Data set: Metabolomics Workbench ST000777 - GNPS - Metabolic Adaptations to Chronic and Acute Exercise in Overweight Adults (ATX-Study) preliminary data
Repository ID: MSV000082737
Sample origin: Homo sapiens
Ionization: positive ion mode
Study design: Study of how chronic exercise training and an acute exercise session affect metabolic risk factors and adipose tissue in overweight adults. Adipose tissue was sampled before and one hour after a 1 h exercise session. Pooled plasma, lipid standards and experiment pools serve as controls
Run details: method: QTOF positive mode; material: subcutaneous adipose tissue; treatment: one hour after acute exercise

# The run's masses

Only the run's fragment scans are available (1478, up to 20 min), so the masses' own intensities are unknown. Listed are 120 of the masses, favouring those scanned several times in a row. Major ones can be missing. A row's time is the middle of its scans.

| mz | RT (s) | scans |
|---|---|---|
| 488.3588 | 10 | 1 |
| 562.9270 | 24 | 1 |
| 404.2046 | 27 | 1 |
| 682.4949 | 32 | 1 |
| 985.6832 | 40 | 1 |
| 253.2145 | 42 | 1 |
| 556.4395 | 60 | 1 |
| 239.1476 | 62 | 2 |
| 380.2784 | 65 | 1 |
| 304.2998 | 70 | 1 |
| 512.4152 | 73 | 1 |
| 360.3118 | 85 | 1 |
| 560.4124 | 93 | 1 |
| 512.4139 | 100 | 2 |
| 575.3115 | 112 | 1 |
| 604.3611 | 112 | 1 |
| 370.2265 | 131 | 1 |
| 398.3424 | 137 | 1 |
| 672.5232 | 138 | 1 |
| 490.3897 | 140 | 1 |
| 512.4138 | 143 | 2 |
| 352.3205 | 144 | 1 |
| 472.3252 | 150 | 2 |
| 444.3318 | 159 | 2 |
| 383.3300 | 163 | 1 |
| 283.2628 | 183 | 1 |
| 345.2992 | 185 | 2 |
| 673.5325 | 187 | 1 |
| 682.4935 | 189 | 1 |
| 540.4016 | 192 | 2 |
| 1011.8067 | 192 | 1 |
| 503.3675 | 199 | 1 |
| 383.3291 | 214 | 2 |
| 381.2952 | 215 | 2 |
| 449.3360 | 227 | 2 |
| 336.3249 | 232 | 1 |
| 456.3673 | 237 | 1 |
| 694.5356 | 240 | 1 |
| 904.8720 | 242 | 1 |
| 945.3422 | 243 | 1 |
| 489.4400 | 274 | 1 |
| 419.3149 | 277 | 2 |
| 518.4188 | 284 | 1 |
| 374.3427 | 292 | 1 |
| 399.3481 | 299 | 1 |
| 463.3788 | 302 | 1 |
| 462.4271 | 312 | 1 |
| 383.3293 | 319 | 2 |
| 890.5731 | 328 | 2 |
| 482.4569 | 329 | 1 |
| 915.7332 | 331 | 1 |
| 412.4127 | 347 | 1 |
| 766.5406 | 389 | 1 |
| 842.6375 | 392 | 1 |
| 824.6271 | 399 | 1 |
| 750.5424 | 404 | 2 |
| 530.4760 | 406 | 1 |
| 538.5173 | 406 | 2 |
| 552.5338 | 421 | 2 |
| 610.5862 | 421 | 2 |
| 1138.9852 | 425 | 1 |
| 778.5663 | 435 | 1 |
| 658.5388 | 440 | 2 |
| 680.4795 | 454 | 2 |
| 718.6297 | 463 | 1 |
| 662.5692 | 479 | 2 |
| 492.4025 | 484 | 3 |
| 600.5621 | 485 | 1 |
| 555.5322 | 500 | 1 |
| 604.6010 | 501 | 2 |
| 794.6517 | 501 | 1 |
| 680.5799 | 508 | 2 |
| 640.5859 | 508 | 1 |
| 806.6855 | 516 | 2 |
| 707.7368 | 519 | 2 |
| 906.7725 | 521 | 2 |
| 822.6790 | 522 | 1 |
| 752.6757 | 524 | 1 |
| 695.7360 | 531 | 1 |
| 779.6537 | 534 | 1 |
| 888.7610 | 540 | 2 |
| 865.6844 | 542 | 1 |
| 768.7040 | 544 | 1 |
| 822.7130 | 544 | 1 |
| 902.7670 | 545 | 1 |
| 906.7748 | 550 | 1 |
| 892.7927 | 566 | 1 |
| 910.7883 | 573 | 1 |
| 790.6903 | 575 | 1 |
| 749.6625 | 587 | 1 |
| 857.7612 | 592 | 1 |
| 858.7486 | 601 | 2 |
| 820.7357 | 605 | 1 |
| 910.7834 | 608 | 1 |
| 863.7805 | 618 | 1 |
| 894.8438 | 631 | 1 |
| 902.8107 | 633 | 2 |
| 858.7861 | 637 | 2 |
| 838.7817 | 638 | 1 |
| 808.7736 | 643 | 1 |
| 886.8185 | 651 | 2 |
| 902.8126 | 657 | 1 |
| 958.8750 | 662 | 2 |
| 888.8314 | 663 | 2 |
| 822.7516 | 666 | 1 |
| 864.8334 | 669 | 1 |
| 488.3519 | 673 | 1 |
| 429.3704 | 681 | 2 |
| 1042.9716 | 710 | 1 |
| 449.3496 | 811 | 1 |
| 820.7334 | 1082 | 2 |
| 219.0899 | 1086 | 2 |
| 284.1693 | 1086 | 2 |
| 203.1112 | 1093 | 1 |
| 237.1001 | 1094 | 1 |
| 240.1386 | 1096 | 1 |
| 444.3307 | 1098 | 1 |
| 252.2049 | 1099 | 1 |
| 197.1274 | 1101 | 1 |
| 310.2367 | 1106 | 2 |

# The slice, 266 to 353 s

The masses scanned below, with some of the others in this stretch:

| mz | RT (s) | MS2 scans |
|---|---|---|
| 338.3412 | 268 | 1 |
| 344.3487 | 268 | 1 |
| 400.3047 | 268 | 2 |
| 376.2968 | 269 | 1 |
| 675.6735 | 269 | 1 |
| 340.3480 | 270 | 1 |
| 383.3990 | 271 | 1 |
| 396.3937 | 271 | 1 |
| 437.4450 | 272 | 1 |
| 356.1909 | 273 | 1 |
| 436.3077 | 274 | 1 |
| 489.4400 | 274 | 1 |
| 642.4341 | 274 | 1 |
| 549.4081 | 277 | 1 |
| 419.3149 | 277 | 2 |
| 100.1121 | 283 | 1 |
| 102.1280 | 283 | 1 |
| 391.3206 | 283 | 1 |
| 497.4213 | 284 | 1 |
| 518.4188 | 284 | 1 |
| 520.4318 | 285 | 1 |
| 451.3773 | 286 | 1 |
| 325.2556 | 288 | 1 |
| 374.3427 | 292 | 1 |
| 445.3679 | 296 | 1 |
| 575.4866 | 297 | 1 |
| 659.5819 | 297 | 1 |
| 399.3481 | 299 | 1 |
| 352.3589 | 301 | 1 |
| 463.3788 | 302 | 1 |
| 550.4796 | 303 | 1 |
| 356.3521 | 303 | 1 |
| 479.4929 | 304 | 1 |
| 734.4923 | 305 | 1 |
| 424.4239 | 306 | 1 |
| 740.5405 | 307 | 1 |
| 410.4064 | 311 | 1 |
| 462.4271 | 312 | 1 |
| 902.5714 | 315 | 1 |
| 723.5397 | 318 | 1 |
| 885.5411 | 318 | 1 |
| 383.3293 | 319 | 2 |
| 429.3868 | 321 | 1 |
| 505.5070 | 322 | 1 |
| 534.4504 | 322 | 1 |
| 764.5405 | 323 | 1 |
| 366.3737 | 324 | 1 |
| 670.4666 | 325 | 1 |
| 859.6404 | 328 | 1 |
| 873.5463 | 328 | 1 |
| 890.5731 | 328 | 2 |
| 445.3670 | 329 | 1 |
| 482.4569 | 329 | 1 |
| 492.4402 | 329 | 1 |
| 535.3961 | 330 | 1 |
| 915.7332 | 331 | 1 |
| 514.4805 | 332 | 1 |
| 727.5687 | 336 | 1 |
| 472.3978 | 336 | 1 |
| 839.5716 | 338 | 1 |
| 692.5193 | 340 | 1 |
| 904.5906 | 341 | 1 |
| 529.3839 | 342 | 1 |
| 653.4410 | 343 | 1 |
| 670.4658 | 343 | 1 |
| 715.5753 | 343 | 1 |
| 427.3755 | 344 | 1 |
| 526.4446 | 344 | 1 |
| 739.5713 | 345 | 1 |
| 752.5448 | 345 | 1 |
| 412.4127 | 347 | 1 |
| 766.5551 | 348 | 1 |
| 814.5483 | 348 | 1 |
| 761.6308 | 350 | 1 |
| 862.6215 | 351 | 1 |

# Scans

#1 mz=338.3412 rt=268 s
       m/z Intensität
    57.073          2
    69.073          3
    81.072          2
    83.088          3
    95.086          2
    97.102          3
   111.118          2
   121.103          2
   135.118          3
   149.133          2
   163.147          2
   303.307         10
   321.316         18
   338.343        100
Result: The ion is C22H44NO+. (p = 0.99). Likely class: Fatty Acyls.
Annotated peaks: 95.086 = C7H11+; 111.118 = C8H15+; 135.118 = C10H15+; 149.133 = C11H17+; 321.316 = C22H41O+ (loss of NH3); 338.343 = precursor

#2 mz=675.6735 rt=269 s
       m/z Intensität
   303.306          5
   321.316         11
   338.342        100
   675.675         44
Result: The ion is C44H87N2O2+. (p = 0.98). Likely class: Fatty Acyls.
Annotated peaks: 303.306 = C22H39+; 321.316 = C22H41O+; 338.342 = C22H44NO+; 675.675 = precursor

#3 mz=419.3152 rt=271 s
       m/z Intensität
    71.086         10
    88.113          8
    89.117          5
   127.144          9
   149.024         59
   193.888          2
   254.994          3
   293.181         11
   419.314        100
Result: Likely formula C26H42O4 ([M+H]+, ion C26H43O4+). (p = 0.81). Likely class: Benzene and substituted derivatives. This scan alone may not settle the call.
Candidates for C26H42O4 [M+H]+, with the chance of each: 0.27 Diisononyl phthalate, CC(C)CCCCCCOC(=O)c1ccccc1C(=O)OCCCCCCC(C)C; 0.06 Octyl decyl phthalate, CCCCCCCCCCOC(=O)c1ccccc1C(=O)OCCCCCCCC; 0.04 2-octadecoxycarbonylbenzoic acid, CCCCCCCCCCCCCCCCCCOC(=O)c1ccccc1C(=O)O; 0.63 other
Annotated peaks: 71.086 = C5H11+; 149.024 = C8H5O3+; 419.314 = precursor

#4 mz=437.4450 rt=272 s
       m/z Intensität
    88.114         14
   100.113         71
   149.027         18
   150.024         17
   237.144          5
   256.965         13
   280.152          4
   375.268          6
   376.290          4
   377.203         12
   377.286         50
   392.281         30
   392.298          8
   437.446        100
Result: The ion is C28H57N2O+. This scan alone may not settle the call.

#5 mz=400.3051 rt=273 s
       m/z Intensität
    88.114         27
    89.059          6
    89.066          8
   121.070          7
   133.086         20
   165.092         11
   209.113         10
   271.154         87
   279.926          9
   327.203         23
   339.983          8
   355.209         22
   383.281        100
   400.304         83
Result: [M+NH4]+ of C22H38O5; a weak lead is Triton X-45(n=4), CC(C)(C)CC(C)(C)c1ccc(OCCOCCOCCOCCO)cc1 or something close to it. (p = 0.51). Likely class: Benzene and substituted derivatives.
Candidates for C22H38O5 [M+NH4]+, with the chance of each: 0.38 Triton X-45(n=4), CC(C)(C)CC(C)(C)c1ccc(OCCOCCOCCOCCO)cc1; 0.62 other
Annotated peaks: 165.092 = C10H13O2+; 271.154 = C14H23O5+; 383.281 = C22H39O5+ (loss of NH3); 400.304 = precursor

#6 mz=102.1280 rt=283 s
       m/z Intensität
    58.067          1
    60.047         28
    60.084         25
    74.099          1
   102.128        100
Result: Best ion formula, uncertain: C6H16N+.

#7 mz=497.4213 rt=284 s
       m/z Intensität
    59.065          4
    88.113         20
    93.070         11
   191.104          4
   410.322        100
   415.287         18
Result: Low-mass fragments fit 93.070 C7H9+, 88.113 C5H14N+. Formula: undetermined. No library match.

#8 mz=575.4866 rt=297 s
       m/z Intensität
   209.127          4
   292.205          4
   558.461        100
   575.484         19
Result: The ion is C34H63N4O3+. (p = 0.92).
Annotated peaks: 292.205 = C21H26N+; 558.461 = C34H60N3O3+ (loss of NH3); 575.484 = precursor

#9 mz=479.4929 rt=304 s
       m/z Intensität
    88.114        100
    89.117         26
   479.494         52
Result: Best ion formula, uncertain: C31H63N2O+. This scan alone may not settle the call.

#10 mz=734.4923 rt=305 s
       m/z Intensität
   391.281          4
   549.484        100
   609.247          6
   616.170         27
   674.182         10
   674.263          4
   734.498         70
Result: Level 3: PS 32:1 | C38H72NO10P | [M+H]+.

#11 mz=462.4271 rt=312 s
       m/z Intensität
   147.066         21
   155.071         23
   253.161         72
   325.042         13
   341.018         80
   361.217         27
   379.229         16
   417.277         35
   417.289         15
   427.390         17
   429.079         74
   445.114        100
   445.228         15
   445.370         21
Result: Low-mass fragments fit 155.071 C8H11O3+. Formula: undetermined. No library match.

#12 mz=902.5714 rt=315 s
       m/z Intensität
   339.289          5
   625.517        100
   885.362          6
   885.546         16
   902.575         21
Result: Likely formula C47H81O13P ([M+NH4]+, ion C47H85NO13P+). (p = 1.00). Likely class: Glycerophospholipids.
Annotated peaks: 339.289 = C21H39O3+; 885.546 = C47H82O13P+ (loss of NH3); 902.575 = precursor

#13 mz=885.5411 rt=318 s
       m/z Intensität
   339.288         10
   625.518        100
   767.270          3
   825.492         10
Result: Likely formula C47H81O13P ([M+H]+, ion C47H82O13P+). (p = 0.95). Likely class: Glycerophospholipids.
Annotated peaks: 339.288 = C21H39O3+; 825.492 = C44H74O12P+ (loss of C3H8O)

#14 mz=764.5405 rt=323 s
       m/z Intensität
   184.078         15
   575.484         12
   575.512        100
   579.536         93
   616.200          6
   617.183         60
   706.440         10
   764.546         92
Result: [M+H]+ of PS 34:0, C40H78NO10P (rule-based lipid annotation). Only the total of carbons and double bonds is known.
Annotated peaks: 579.536 = C37H71O4+; 764.546 = precursor

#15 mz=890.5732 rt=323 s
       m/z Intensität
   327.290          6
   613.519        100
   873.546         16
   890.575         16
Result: Likely formula C46H81O13P ([M+NH4]+, ion C46H85NO13P+). (p = 0.99). Likely class: Glycerophospholipids.
Annotated peaks: 327.290 = C20H39O3+; 613.519 = C40H69O4+; 873.546 = C46H82O13P+ (loss of NH3); 890.575 = precursor

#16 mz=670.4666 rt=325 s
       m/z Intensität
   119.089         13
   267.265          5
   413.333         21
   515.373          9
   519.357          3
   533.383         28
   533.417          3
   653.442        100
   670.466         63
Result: Likely formula C40H60O7 ([M+NH4]+, ion C40H64NO7+). (p = 0.79).
Annotated peaks: 515.373 = C32H51O5+; 533.383 = C32H53O6+; 653.442 = C40H61O7+ (loss of NH3); 670.466 = precursor

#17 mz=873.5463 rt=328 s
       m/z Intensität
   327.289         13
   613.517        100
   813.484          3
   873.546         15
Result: Elutes with scan 15, and together they fit one molecule, C46H81O13P, as [M+NH4]+ there and [M+H]+ here. [M+H]+ of PI 37:4, C46H81O13P. (p = 1.00).
Annotated peaks: 327.289 = C20H39O3+; 613.517 = C40H69O4+; 873.546 = precursor

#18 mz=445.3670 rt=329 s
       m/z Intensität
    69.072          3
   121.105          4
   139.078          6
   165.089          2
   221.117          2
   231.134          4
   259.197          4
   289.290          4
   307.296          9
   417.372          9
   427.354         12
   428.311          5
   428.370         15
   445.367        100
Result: Best ion formula, uncertain: C29H49O3+. This scan alone may not settle the call.

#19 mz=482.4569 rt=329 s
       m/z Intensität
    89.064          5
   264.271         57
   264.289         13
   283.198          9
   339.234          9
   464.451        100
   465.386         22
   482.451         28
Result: Best ion formula, uncertain: C30H60NO3+. This scan alone may not settle the call.

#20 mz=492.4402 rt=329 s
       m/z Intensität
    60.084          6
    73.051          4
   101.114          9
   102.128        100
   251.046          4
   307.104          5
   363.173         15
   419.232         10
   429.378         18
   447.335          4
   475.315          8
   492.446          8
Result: Best ion formula, uncertain: C31H58NO3+. This scan alone may not settle the call. (p = 0.75)

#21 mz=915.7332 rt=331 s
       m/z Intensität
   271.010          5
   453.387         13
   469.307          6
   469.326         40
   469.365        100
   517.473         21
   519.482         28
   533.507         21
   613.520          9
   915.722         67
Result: Best ion formula, uncertain: C58H100NaO6+. This scan alone may not settle the call. (p = 0.77).
Annotated peaks: 469.326 = C28H46NaO4+; 469.365 = C29H50NaO3+

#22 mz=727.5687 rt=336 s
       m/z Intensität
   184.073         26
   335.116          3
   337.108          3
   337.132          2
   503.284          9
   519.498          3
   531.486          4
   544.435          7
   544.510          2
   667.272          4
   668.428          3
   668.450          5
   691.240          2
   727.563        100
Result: sphingomyelin; SM 36:3;O2; C41H79N2O6P; [M+H]+.
Annotated peaks: 184.073 = C5H15NO4P+; 544.510 = C36H66NO2+

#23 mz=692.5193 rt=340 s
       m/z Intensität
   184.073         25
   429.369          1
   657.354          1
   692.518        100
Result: PC 29:0, C37H74NO8P, [M+H]+; phosphatidylcholine by its class-specific fragments.
Annotated peaks: 184.073 = C5H15NO4P+; 692.518 = precursor

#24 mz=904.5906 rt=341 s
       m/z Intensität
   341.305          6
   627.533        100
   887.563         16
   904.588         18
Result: Likely formula C47H83O13P ([M+NH4]+, ion C47H87NO13P+). (p = 0.99). Likely class: Glycerophospholipids.
Annotated peaks: 341.305 = C21H41O3+; 627.533 = C41H71O4+; 887.563 = C47H84O13P+ (loss of NH3); 904.588 = precursor

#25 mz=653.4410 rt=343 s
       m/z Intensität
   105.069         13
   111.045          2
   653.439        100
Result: Best ion formula, uncertain: C40H61O7+. Another ion of the same compound would help confirm this. (p = 0.59).
Annotated peaks: 105.069 = C8H9+; 111.045 = C6H7O2+; 653.439 = precursor

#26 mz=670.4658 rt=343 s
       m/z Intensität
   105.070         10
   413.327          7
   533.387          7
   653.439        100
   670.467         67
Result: Best ion formula, uncertain: C40H64NO7+. (p = 0.71).
Annotated peaks: 105.070 = C8H9+; 413.327 = C24H45O5+; 653.439 = C40H61O7+ (loss of NH3); 670.467 = precursor

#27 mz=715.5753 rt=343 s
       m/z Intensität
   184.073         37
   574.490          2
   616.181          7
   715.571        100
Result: Fragments are those of a sphingomyelin. Mass fits SM 35:2;O2, C40H79N2O6P, as [M+H]+.
Annotated peaks: 184.073 = C5H15NO4P+; 715.571 = precursor

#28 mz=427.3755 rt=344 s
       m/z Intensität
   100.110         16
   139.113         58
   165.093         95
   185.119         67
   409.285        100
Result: Best ion formula, uncertain: C26H51O4+.

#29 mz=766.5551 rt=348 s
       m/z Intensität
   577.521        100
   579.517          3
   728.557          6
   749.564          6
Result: phosphatidylglycerol (or its isomer BMP); PG 34:1; C40H77O10P; [M+NH4]+.
Annotated peaks: 577.521 = C37H69O4+

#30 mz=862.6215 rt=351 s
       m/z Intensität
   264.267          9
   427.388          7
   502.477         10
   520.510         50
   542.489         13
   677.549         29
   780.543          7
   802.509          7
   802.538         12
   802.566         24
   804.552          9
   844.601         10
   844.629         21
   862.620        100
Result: Likely the lipid Hex2Cer 34:1;O2 (C46H87NO13, [M+H]+). (p = 0.83).
Annotated peaks: 264.267 = C18H34N+; 502.477 = C34H62O2+•; 520.510 = C34H66NO2+; 780.543 = C40H78NO13+ (loss of C6H10); 802.566 = C43H80NO12+ (loss of C3H8O); 804.552 = C42H78NO13+ (loss of C4H10); 862.620 = precursor

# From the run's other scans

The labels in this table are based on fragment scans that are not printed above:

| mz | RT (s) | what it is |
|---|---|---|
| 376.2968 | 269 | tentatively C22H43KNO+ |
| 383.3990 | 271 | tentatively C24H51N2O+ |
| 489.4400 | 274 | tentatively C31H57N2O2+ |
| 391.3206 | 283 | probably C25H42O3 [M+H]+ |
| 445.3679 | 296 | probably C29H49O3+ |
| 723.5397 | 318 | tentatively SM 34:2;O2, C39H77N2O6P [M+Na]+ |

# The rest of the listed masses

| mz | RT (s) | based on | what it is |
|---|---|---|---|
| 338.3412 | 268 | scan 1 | C22H44NO+ |
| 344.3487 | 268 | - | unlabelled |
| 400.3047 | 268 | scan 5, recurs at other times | tentatively Triton X-45(n=4) or an isomer, C22H38O5 [M+NH4]+, usually a lab contaminant (perhaps background, or a peak's tail) |
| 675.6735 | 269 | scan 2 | C44H87N2O2+ |
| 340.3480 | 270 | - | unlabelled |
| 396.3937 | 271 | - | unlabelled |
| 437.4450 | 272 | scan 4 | probably C28H57N2O+ |
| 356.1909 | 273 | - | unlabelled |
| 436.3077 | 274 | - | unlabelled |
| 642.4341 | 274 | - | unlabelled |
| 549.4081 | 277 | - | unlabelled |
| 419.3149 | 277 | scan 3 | probably C26H42O4 [M+H]+ |
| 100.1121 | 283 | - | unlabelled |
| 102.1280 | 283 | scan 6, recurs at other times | tentatively C6H16N+ (perhaps background, or a peak's tail) |
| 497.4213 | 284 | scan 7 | unlabelled |
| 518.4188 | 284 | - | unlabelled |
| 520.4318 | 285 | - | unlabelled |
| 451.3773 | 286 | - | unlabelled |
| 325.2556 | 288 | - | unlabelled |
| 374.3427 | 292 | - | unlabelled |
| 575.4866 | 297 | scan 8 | C34H63N4O3+ |
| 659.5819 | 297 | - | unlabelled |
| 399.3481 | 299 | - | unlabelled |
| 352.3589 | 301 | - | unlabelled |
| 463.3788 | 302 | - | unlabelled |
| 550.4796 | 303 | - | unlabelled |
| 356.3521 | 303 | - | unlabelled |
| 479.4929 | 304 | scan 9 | tentatively C31H63N2O+ |
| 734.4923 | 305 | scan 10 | PS 32:1, C38H72NO10P [M+H]+ |
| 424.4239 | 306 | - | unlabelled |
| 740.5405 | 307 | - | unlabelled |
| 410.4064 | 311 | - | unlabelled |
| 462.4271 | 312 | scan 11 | unlabelled |
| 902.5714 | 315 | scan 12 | probably C47H81O13P [M+NH4]+ |
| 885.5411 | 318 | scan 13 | probably C47H81O13P [M+H]+ |
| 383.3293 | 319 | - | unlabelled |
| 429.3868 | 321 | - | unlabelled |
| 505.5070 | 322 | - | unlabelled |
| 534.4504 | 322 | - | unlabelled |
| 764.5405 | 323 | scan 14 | PS 34:0, C40H78NO10P [M+H]+ |
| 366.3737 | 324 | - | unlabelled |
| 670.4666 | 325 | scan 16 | probably C40H60O7 [M+NH4]+ |
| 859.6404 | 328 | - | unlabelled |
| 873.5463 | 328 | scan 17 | PI 37:4, C46H81O13P [M+H]+ |
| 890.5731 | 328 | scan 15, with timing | probably [M+NH4]+ of the molecule that gives 873.5463 (PI 37:4) |
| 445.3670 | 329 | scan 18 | tentatively C29H49O3+ |
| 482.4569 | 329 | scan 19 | tentatively C30H60NO3+ |
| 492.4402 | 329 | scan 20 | tentatively C31H58NO3+ |
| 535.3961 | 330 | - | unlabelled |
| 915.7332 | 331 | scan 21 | tentatively C58H100NaO6+ |
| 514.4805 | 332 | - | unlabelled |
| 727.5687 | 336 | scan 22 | SM 36:3;O2, C41H79N2O6P [M+H]+ |
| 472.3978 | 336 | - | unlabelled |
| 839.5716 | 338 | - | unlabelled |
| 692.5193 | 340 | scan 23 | PC 29:0, C37H74NO8P [M+H]+ |
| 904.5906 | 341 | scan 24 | probably C47H83O13P [M+NH4]+ |
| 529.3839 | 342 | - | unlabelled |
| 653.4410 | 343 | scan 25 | tentatively C40H61O7+ |
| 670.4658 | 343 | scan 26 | tentatively C40H64NO7+ |
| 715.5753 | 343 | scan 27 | SM 35:2;O2, C40H79N2O6P [M+H]+ |
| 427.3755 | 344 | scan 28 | tentatively C26H51O4+ |
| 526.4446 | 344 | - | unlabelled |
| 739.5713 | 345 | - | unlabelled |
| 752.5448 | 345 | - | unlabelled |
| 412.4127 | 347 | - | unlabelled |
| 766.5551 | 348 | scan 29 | PG 34:1 or its isomer BMP, C40H77O10P [M+NH4]+ |
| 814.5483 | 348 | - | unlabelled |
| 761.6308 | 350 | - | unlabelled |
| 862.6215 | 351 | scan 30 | likely Hex2Cer 34:1;O2, C46H87NO13 [M+H]+ |

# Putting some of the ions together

- At 328 s, 2 masses probably come from one molecule, PI 37:4 (C46H81O13P): 873.5463 [M+H]+ and 890.5731 [M+NH4]+.